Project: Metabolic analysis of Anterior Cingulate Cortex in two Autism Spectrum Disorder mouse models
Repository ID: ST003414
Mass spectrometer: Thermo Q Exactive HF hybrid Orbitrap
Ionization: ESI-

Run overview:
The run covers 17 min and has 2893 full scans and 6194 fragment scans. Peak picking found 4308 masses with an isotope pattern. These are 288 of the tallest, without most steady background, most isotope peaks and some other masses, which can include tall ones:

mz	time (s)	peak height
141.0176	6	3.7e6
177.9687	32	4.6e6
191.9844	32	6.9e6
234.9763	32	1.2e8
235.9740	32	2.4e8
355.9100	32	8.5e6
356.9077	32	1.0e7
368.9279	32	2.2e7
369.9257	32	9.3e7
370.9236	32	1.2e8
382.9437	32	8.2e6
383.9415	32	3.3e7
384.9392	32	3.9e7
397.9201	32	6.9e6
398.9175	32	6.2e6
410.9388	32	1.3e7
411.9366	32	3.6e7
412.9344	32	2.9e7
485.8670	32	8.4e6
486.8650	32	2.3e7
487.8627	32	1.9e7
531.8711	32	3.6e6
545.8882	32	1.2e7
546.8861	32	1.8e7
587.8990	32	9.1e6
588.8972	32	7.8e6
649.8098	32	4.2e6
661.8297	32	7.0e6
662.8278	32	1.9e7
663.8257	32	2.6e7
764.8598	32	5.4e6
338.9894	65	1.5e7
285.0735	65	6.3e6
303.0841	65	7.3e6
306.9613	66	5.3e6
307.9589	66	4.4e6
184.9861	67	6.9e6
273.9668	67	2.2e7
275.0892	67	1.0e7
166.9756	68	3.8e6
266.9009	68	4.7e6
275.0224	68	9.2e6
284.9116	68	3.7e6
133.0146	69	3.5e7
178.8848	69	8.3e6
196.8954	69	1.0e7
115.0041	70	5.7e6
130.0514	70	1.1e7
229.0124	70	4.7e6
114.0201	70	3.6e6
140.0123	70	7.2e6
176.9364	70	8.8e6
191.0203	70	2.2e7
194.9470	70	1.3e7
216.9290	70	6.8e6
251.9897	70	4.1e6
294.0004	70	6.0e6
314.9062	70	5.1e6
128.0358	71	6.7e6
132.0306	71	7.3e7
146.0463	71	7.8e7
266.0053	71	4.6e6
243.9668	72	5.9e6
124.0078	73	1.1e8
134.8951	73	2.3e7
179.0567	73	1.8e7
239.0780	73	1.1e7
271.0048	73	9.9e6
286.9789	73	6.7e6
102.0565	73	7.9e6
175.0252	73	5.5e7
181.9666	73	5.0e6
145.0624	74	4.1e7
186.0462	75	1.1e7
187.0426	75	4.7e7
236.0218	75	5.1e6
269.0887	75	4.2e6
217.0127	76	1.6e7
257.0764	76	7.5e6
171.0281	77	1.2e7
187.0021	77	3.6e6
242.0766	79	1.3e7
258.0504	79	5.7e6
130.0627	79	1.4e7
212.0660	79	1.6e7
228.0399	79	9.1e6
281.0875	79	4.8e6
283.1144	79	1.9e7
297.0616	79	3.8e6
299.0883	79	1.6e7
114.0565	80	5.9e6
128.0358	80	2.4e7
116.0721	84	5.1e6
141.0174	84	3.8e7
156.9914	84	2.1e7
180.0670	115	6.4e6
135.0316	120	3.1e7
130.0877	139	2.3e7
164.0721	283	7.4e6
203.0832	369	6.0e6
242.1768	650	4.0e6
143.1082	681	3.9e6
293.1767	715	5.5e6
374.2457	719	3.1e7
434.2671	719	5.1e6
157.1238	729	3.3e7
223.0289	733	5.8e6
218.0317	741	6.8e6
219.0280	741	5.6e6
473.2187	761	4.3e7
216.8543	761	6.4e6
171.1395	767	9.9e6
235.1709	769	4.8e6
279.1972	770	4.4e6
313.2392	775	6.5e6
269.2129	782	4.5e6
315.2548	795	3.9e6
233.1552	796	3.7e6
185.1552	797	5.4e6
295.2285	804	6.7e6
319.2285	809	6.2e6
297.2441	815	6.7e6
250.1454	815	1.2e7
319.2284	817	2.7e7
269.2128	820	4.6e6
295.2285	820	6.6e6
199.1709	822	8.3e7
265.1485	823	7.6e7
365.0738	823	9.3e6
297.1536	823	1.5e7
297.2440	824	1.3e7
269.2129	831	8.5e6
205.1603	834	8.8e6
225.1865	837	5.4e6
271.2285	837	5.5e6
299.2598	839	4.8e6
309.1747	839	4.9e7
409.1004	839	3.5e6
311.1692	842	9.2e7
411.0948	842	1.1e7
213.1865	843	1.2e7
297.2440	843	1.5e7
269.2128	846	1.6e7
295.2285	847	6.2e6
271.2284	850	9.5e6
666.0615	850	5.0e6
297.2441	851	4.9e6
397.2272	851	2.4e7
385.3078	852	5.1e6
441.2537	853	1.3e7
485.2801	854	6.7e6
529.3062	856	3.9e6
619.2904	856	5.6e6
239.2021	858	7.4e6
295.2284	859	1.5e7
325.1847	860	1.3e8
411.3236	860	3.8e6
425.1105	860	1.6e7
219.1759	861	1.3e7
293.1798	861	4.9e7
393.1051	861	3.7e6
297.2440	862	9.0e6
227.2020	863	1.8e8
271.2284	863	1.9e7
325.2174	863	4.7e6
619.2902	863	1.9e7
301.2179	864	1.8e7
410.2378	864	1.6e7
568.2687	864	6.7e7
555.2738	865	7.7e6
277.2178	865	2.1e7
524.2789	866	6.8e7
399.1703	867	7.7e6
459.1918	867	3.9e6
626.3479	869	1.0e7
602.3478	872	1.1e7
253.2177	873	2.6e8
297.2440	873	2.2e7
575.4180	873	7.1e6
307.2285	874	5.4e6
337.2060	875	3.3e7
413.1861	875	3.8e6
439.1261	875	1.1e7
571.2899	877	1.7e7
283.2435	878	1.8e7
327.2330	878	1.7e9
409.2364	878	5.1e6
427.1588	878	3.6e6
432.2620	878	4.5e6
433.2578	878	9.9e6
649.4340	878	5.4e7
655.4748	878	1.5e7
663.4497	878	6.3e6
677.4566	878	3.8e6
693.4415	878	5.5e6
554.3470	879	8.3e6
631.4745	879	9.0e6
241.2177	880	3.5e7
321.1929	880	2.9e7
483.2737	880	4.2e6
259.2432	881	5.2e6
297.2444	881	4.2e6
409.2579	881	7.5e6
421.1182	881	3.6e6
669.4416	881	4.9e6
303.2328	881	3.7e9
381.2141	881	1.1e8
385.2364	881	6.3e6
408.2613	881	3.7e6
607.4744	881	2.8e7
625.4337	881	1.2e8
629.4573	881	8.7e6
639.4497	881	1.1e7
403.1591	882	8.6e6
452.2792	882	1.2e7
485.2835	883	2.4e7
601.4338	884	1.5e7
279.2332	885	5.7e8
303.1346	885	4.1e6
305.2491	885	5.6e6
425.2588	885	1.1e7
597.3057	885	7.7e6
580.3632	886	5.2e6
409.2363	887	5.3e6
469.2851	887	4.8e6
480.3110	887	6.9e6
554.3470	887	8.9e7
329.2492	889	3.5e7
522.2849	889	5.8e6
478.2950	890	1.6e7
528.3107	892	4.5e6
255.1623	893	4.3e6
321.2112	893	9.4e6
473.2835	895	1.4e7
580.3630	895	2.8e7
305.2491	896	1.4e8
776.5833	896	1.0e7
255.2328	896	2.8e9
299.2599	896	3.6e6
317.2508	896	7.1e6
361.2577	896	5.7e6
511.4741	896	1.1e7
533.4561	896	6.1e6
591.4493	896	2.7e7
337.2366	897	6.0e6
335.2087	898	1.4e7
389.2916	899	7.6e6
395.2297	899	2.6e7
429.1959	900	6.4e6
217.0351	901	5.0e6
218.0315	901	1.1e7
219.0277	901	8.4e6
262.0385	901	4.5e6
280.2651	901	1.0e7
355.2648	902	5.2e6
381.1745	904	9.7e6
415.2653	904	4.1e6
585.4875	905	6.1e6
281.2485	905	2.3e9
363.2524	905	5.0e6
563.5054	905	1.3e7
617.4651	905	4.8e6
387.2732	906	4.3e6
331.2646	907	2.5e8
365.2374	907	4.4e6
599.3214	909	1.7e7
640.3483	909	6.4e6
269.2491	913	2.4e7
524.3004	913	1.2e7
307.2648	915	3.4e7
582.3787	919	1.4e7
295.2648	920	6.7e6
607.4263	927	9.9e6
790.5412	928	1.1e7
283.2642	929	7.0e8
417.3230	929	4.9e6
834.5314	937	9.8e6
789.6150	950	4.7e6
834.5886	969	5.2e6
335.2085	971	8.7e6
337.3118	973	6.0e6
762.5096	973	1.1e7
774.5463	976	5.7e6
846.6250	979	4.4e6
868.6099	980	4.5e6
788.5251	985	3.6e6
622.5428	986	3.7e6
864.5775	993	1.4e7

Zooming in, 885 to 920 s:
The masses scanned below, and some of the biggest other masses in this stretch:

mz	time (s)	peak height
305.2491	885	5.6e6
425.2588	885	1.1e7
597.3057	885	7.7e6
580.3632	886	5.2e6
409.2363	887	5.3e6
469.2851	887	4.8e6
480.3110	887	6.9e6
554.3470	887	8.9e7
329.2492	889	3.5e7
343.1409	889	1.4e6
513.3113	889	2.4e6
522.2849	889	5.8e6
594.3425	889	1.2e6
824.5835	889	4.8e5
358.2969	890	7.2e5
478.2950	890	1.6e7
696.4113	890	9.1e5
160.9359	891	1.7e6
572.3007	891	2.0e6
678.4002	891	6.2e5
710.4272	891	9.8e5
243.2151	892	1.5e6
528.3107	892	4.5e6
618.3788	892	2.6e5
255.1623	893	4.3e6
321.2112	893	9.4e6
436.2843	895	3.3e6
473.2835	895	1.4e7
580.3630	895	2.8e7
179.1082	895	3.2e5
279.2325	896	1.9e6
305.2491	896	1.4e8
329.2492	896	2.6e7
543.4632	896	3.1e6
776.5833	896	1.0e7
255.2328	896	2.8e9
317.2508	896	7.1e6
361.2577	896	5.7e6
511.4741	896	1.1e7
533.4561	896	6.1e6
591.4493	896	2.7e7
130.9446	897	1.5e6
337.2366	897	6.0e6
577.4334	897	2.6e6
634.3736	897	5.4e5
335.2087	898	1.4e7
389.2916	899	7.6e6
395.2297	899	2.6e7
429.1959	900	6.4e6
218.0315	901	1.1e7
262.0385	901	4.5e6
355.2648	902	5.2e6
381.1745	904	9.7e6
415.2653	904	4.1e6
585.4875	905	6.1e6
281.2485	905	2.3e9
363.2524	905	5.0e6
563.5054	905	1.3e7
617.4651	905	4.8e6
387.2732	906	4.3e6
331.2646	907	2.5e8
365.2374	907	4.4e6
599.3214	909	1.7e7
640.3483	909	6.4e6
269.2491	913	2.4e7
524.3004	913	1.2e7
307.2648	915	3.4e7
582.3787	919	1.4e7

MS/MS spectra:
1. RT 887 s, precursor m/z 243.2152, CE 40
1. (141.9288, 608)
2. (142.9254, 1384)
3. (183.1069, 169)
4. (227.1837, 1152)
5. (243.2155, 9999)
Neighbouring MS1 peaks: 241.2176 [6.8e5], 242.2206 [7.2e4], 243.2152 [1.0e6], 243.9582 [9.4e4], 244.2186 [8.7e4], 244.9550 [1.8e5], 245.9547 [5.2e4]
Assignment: Ion formula probably C15H29O2-. The selected precursor is its M+2 isotope peak.

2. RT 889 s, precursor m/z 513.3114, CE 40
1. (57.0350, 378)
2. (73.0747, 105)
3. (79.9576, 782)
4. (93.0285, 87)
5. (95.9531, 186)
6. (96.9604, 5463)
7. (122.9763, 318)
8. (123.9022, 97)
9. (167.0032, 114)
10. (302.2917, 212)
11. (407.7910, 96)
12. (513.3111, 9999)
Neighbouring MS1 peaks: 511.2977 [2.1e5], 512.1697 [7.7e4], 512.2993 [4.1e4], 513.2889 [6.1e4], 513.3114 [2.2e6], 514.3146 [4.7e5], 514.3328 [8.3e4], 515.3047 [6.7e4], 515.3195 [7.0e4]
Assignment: [M-H]- of C24H50O9S; a weak lead is CCCCCCCCCCCCCCOCCOCCOCCOCCOCCOS(=O)(=O)O or something close to it. Estimated probability 0.51.
Assigned peaks:
- 513.3111 = C24H49O9S- (precursor)
- 122.9763 = C2H3O4S-
- 96.9604 = HO4S-
- 57.0350 = C3H5O-
Possible structures for C24H50O9S [M-H]- (probability):
- CCCCCCCCCCCCCCOCCOCCOCCOCCOCCOS(=O)(=O)O, p=26%
- CCCCCCCCCCCCOCC(C)OCC(C)OCCOCCOCCOS(=O)(=O)O (in silico), p=4%
- none of these, p=70%

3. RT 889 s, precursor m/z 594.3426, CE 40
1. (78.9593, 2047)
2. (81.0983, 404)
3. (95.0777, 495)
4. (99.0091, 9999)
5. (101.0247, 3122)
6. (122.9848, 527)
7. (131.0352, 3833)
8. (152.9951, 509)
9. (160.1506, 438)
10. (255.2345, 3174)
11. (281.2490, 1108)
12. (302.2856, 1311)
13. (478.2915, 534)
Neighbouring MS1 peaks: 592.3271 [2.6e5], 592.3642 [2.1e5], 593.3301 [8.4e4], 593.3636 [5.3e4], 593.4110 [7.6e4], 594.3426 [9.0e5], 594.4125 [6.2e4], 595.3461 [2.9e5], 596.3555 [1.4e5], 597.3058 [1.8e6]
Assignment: Probably PC 20:1;O2, C28H54NO10P, as [M-H]-. Estimated probability 0.77.
Assigned peaks:
- 302.2856 = C21H36N-
- 281.2490 = C18H33O2-
- 255.2345 = C16H31O2-
- 131.0352 = C5H7O4-
- 122.9848 = C2H4O4P-
- 101.0247 = C4H5O3-
- 99.0091 = C4H3O3-
- 78.9593 = O3P-

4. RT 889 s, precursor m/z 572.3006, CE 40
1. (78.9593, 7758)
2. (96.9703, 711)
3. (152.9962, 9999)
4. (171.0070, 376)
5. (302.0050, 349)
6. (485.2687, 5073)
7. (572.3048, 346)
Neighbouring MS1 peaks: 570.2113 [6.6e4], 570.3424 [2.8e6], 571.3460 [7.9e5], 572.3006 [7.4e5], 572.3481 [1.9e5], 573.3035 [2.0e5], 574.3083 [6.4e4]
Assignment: Tentatively the lipid LPS 22:4 (C28H48NO9P, [M-H]-). Estimated probability 0.57.
Assigned peaks:
- 572.3048 = C28H47NO9P- (precursor)
- 485.2687 = C25H42O7P- loss of C3H5NO2
- 152.9962 = C3H6O5P-
- 96.9703 = H2O4P-
- 78.9593 = O3P-

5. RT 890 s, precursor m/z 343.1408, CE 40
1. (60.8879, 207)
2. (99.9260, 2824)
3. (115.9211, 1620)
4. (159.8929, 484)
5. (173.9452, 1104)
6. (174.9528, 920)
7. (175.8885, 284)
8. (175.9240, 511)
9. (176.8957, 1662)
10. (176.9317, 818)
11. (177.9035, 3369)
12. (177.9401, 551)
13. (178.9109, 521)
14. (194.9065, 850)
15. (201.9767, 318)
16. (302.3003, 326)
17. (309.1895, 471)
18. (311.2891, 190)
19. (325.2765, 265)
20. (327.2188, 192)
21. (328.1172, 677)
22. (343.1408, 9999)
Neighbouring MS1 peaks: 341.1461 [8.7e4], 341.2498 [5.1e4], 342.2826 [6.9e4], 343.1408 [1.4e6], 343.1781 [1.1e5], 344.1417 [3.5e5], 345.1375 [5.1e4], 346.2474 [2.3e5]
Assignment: Reads as metal adduct ion. Estimated probability 0.76.

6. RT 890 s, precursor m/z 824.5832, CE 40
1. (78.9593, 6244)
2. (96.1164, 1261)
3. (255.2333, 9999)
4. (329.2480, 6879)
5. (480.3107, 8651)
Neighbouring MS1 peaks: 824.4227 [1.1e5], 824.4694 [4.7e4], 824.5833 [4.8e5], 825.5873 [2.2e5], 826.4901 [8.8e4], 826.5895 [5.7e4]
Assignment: Likely formula C45H82NO7P ([M+HCOO]-, ion C46H83NO9P-). Estimated probability 0.86. Class: Glycerophospholipids.
Assigned peaks:
- 480.3107 = C23H47NO7P-
- 255.2333 = C16H31O2-
- 78.9593 = O3P-

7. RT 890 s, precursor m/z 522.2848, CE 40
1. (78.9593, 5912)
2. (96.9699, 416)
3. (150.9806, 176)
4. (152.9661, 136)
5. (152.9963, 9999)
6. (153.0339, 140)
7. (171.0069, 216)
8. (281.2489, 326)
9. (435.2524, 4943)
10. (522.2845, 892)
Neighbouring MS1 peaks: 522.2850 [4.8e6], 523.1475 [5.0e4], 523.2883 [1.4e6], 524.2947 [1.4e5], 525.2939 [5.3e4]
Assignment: Lipid LPS 18:1 (C24H46NO9P, [M-H]-); chains and positions are not fixed. Estimated probability 0.91.
Assigned peaks:
- 522.2845 = C24H45NO9P- (precursor)
- 435.2524 = C21H40O7P- loss of C3H5NO2
- 152.9963 = C3H6O5P-
- 96.9699 = H2O4P-
- 78.9593 = O3P-

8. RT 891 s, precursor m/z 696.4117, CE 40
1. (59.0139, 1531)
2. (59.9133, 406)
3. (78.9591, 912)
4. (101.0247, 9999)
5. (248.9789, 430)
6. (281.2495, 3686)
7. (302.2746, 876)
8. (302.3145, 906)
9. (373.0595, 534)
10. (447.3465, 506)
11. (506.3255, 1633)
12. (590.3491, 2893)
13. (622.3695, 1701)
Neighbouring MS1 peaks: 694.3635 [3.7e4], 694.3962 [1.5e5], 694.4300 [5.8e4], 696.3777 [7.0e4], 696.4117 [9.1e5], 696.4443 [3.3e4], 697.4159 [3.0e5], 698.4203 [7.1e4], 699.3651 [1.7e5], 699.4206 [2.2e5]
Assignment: Ion formula probably C33H63NO12P-. Another ion of the same compound would help confirm this. Estimated probability 0.66.
Assigned peaks:
- 590.3491 = C29H53NO9P-
- 506.3255 = C25H49NO7P-
- 281.2495 = C18H33O2-
- 101.0247 = C4H5O3-
- 78.9591 = O3P-
- 59.0139 = C2H3O2-

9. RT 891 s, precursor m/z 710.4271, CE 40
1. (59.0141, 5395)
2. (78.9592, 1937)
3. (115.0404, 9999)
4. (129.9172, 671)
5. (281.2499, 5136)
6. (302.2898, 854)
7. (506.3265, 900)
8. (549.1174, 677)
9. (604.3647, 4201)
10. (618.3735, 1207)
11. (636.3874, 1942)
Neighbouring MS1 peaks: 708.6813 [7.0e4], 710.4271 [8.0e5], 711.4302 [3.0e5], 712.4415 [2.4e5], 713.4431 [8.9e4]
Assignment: Ion formula probably C34H65NO12P-. Estimated probability 0.59.
Assigned peaks:
- 604.3647 = C30H55NO9P-
- 506.3265 = C25H49NO7P-
- 281.2499 = C18H33O2-
- 115.0404 = C5H7O3-
- 78.9592 = O3P-
- 59.0141 = C2H3O2-

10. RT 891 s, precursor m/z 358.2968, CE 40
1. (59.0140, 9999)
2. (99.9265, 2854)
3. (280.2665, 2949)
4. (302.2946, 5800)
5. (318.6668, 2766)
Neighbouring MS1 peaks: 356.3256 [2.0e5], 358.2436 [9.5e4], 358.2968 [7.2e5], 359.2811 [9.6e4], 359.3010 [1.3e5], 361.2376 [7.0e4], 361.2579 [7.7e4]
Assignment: Ion formula C20H40NO4-; adduct and structure open.

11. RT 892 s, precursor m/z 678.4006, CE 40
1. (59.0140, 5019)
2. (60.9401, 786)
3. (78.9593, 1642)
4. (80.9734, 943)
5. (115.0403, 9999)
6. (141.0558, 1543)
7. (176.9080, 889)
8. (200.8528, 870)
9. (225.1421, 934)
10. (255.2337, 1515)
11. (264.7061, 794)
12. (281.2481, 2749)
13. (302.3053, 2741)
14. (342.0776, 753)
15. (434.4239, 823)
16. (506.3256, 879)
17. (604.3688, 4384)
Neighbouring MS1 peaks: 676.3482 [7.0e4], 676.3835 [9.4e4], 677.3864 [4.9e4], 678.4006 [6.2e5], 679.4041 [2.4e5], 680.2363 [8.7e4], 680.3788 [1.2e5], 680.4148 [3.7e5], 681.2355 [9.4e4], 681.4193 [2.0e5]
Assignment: Ion formula probably C33H61NO11P-.
Assigned peaks:
- 506.3256 = C25H49NO7P-
- 255.2337 = C16H31O2-
- 141.0558 = C7H9O3-
- 115.0403 = C5H7O3-
- 78.9593 = O3P-
- 59.0140 = C2H3O2-

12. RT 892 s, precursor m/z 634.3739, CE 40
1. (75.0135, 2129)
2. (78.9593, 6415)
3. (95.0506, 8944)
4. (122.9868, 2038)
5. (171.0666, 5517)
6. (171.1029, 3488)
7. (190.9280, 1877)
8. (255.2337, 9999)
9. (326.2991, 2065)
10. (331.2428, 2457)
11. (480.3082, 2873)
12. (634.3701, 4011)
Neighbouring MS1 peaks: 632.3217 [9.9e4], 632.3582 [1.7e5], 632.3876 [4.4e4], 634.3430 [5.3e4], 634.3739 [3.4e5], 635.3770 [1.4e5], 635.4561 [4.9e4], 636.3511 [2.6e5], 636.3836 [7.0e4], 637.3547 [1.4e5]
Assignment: Ion formula probably C31H57NO10P-. Another ion of the same compound would help confirm this. Estimated probability 0.78.
Assigned peaks:
- 634.3701 = C31H57NO10P- (precursor)
- 331.2428 = C18H36O3P-
- 255.2337 = C16H31O2-
- 171.1029 = C9H15O3-
- 171.0666 = C8H11O4-
- 95.0506 = C6H7O-
- 78.9593 = O3P-

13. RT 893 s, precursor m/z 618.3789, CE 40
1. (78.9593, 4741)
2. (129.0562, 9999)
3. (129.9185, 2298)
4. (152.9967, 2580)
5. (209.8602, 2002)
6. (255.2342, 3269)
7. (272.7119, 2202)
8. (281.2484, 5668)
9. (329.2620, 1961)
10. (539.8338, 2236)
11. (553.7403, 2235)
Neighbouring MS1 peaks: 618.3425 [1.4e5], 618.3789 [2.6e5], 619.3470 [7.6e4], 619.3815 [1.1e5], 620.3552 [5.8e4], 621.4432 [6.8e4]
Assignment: Ion formula probably C31H57NO9P-. Estimated probability 0.59.
Assigned peaks:
- 255.2342 = C16H31O2-
- 152.9967 = C3H6O5P-
- 129.0562 = C6H9O3-
- 78.9593 = O3P-
Possible structures for C31H58NO9P [M-H]- (probability):
- CCCCCCCCC=CCCCCCCCC(=O)OC(COC(C)=O)COP(=O)(O)OCCNC(=O)CCCCC, p=9%
- CCCCCCCCCCCC=CCCCCC(=O)OC(COC(C)=O)COP(=O)(O)OCCNC(=O)CCCCC, p=3%
- none of these, p=88%

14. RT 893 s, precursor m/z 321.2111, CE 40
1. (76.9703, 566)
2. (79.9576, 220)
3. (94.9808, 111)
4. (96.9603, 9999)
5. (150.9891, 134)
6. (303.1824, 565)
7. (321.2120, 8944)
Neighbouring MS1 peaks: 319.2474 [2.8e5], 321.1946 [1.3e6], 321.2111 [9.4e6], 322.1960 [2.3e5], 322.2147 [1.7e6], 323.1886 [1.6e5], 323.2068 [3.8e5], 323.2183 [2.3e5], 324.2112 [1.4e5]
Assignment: Ion formula probably C16H33O4S-. Estimated probability 0.65. Class: Organic sulfuric acids and derivatives.
Assigned peaks:
- 321.2120 = C16H33O4S- (precursor)
- 96.9603 = HO4S-
- 76.9703 = CHO2S-
Possible structures for C16H34O4S [M-H]- (probability):
- Hexadecyl sulfate, CCCCCCCCCCCCCCCCOS(=O)(=O)O, p=9%
- 7-methylpentadecyl hydrogen sulfate, CCCCCCCCC(C)CCCCCCOS(=O)(=O)O, p=7%
- 2-hexyldecyl hydrogen sulfate, CCCCCCCCC(CCCCCC)COS(=O)(=O)O, p=7%
- none of these, p=77%

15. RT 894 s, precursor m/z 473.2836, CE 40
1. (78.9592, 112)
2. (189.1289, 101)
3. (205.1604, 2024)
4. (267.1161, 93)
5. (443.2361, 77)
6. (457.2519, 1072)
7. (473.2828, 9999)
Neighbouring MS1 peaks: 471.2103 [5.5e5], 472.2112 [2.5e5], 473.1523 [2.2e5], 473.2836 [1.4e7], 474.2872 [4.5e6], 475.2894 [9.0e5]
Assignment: Likely formula C28H43O4P ([M-H]-, ion C28H42O4P-). Estimated probability 0.99.
Assigned peaks:
- 473.2828 = C28H42O4P- (precursor)
- 457.2519 = C27H38O4P- loss of CH4
- 267.1161 = C14H20O3P-
- 205.1604 = C14H21O-
- 189.1289 = C13H17O-
- 78.9592 = O3P-
Possible structures for C28H43O4P [M-H]- (probability):
- bis(2,4-ditert-butylphenyl) hydrogen phosphate, CC(C)(C)c1ccc(OP(=O)(O)Oc2ccc(C(C)(C)C)cc2C(C)(C)C)c(C(C)(C)C)c1, p=44%
- bis(3,5-ditert-butyl-4-hydroxyphenyl)phosphinic acid, CC(C)(C)c1cc(P(=O)(O)c2cc(C(C)(C)C)c(O)c(C(C)(C)C)c2)cc(C(C)(C)C)c1O, p=11%
- bis(3,5-ditert-butylphenyl) hydrogen phosphate, CC(C)(C)c1cc(OP(=O)(O)Oc2cc(C(C)(C)C)cc(C(C)(C)C)c2)cc(C(C)(C)C)c1, p=4%
- none of these, p=41%

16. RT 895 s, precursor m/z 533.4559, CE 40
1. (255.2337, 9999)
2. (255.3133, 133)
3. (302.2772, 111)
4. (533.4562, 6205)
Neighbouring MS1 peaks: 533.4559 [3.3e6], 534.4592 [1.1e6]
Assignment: Ion formula C32H62NaO4-; adduct and structure open. Another ion of the same compound would help confirm this. Estimated probability 0.93.
Assigned peaks:
- 533.4562 = C32H62NaO4- (precursor)
- 255.2337 = C16H31O2-

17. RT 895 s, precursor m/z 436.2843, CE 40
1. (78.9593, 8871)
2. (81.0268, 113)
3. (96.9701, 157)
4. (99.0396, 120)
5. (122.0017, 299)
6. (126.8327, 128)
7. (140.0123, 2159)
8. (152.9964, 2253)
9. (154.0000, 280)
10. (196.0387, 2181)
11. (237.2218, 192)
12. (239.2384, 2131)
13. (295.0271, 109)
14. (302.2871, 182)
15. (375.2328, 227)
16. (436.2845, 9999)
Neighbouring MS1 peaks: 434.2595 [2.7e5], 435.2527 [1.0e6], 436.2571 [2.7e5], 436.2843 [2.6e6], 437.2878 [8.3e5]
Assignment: Ion formula C21H43NO6P-; adduct and structure open. Estimated probability 1.00. Class: Glycerophospholipids.
Assigned peaks:
- 436.2845 = C21H43NO6P- (precursor)
- 239.2384 = C16H31O-
- 196.0387 = C5H11NO5P-
- 152.9964 = C3H6O5P-
- 140.0123 = C2H7NO4P-
- 78.9593 = O3P-

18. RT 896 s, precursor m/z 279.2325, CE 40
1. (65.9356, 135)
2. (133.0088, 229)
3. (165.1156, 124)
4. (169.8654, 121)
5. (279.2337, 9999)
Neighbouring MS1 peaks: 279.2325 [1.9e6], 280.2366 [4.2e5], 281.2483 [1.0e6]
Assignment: Ion formula probably C18H31O2-. A better scan would help confirm this.

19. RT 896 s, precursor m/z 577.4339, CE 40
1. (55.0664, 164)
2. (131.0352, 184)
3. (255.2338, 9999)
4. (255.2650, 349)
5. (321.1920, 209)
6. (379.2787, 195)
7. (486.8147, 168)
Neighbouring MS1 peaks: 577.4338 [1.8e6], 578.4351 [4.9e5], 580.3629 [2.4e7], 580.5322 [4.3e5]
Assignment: The ion is best explained as C31H61O9-.
Assigned peaks:
- 255.2338 = C16H31O2-

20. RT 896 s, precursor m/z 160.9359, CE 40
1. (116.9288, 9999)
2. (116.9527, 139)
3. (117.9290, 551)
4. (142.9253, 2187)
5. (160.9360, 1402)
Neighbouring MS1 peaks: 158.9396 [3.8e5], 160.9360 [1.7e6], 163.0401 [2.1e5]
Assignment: Reads as inorganic or metal-containing ion. Estimated probability 0.80.

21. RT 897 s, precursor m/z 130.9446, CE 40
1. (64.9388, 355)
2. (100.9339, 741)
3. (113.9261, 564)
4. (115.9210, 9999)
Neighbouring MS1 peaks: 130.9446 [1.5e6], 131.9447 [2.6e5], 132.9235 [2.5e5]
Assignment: Reads as inorganic or metal-containing ion. Estimated probability 0.80.

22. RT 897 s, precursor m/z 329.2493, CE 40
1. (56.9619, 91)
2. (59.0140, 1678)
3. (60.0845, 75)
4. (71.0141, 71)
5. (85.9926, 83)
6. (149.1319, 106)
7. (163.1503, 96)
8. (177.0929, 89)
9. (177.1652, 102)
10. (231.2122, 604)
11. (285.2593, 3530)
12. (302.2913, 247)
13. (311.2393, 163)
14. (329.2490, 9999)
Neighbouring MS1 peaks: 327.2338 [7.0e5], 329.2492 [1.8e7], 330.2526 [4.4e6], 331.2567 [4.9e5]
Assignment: Ion formula C22H33O2-; adduct and structure open. Estimated probability 1.00. Class: Fatty Acyls. May be an in-source fragment.
Assigned peaks:
- 329.2490 = C22H33O2- (precursor)
- 311.2393 = C22H31O- loss of H2O
- 285.2593 = C21H33- loss of CO2
- 231.2122 = C17H27- loss of C5H6O2
- 59.0140 = C2H3O2-

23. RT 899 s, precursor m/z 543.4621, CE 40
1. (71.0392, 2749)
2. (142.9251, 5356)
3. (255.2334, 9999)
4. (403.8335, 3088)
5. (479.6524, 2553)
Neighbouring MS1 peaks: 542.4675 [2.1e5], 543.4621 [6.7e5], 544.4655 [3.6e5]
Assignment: Ion formula probably C32H63O6-. A better scan would help confirm this. Much of the strong signal is not assigned to this ion.

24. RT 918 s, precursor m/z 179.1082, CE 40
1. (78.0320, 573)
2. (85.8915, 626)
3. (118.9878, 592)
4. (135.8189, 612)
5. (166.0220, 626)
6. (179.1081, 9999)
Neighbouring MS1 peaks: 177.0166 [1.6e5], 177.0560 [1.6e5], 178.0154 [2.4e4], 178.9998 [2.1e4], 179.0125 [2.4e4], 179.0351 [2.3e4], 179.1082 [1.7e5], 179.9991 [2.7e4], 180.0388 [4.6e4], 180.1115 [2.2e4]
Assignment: Ion formula probably C11H15O2-.

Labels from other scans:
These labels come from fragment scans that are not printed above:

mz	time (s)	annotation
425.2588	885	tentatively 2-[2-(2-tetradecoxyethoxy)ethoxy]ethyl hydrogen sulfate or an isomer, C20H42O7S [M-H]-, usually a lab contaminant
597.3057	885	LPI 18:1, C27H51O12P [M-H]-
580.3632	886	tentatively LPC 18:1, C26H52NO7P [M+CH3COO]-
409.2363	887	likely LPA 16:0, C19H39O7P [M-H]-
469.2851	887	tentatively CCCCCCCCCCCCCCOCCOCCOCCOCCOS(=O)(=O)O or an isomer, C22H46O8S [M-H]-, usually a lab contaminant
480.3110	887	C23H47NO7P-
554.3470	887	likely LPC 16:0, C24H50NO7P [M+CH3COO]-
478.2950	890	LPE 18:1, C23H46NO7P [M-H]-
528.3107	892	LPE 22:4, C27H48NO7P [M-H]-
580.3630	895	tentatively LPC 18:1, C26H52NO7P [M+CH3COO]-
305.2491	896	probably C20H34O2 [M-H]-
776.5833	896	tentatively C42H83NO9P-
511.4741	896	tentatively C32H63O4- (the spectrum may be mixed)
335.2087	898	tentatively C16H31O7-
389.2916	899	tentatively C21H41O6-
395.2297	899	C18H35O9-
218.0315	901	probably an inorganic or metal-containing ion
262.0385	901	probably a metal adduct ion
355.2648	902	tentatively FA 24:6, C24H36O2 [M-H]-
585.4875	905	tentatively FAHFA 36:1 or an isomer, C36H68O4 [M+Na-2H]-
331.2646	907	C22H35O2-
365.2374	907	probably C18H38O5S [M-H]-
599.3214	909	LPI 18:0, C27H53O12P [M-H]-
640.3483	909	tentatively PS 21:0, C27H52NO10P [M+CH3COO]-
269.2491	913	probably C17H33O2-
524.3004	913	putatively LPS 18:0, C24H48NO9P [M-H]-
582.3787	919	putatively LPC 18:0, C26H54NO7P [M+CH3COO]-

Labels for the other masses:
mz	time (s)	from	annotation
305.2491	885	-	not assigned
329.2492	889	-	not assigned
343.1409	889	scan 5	probably a metal adduct ion
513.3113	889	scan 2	tentatively CCCCCCCCCCCCCCOCCOCCOCCOCCOCCOS(=O)(=O)O or an isomer, C24H50O9S [M-H]-, usually a lab contaminant
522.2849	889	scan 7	LPS 18:1, C24H46NO9P [M-H]-
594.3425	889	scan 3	likely PC 20:1;O2, C28H54NO10P [M-H]-
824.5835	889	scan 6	probably C45H82NO7P [M+HCOO]-
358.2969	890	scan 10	probably C20H40NO4-
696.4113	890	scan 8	tentatively C33H63NO12P-
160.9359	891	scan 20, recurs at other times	probably an inorganic or metal-containing ion (perhaps background, or a peak's tail)
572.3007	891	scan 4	tentatively LPS 22:4, C28H48NO9P [M-H]-
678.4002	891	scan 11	tentatively C33H61NO11P-
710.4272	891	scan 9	tentatively C34H65NO12P-
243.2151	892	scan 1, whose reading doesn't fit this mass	not assigned
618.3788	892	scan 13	tentatively C31H57NO9P-
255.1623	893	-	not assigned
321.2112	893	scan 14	tentatively C16H33O4S-
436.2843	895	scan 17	C21H43NO6P-
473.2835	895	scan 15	probably C28H43O4P [M-H]-
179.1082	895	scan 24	tentatively C11H15O2-
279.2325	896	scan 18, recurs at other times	tentatively C18H31O2- (perhaps background, or a peak's tail)
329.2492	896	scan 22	C22H33O2-
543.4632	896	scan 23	tentatively C32H63O6- (the spectrum may be mixed)
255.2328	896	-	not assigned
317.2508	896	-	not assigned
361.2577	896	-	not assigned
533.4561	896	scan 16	probably C32H62NaO4-
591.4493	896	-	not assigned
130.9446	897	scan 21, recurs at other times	probably an inorganic or metal-containing ion (perhaps background, or a peak's tail)
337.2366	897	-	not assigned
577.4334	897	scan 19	C31H61O9-
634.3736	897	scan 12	tentatively C31H57NO10P-
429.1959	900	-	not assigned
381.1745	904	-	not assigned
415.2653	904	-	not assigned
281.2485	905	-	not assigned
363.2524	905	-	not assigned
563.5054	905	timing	probably [M-H]- of the molecule that gives 585.4875 (tentatively FAHFA 36:1 or an isomer)
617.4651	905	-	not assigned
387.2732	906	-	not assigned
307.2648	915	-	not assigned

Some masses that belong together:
- At 905 s, 2 masses probably come from one molecule, tentatively FAHFA 36:1 or an isomer (C36H68O4): 585.4875 [M+Na-2H]- and 563.5054 [M-H]-.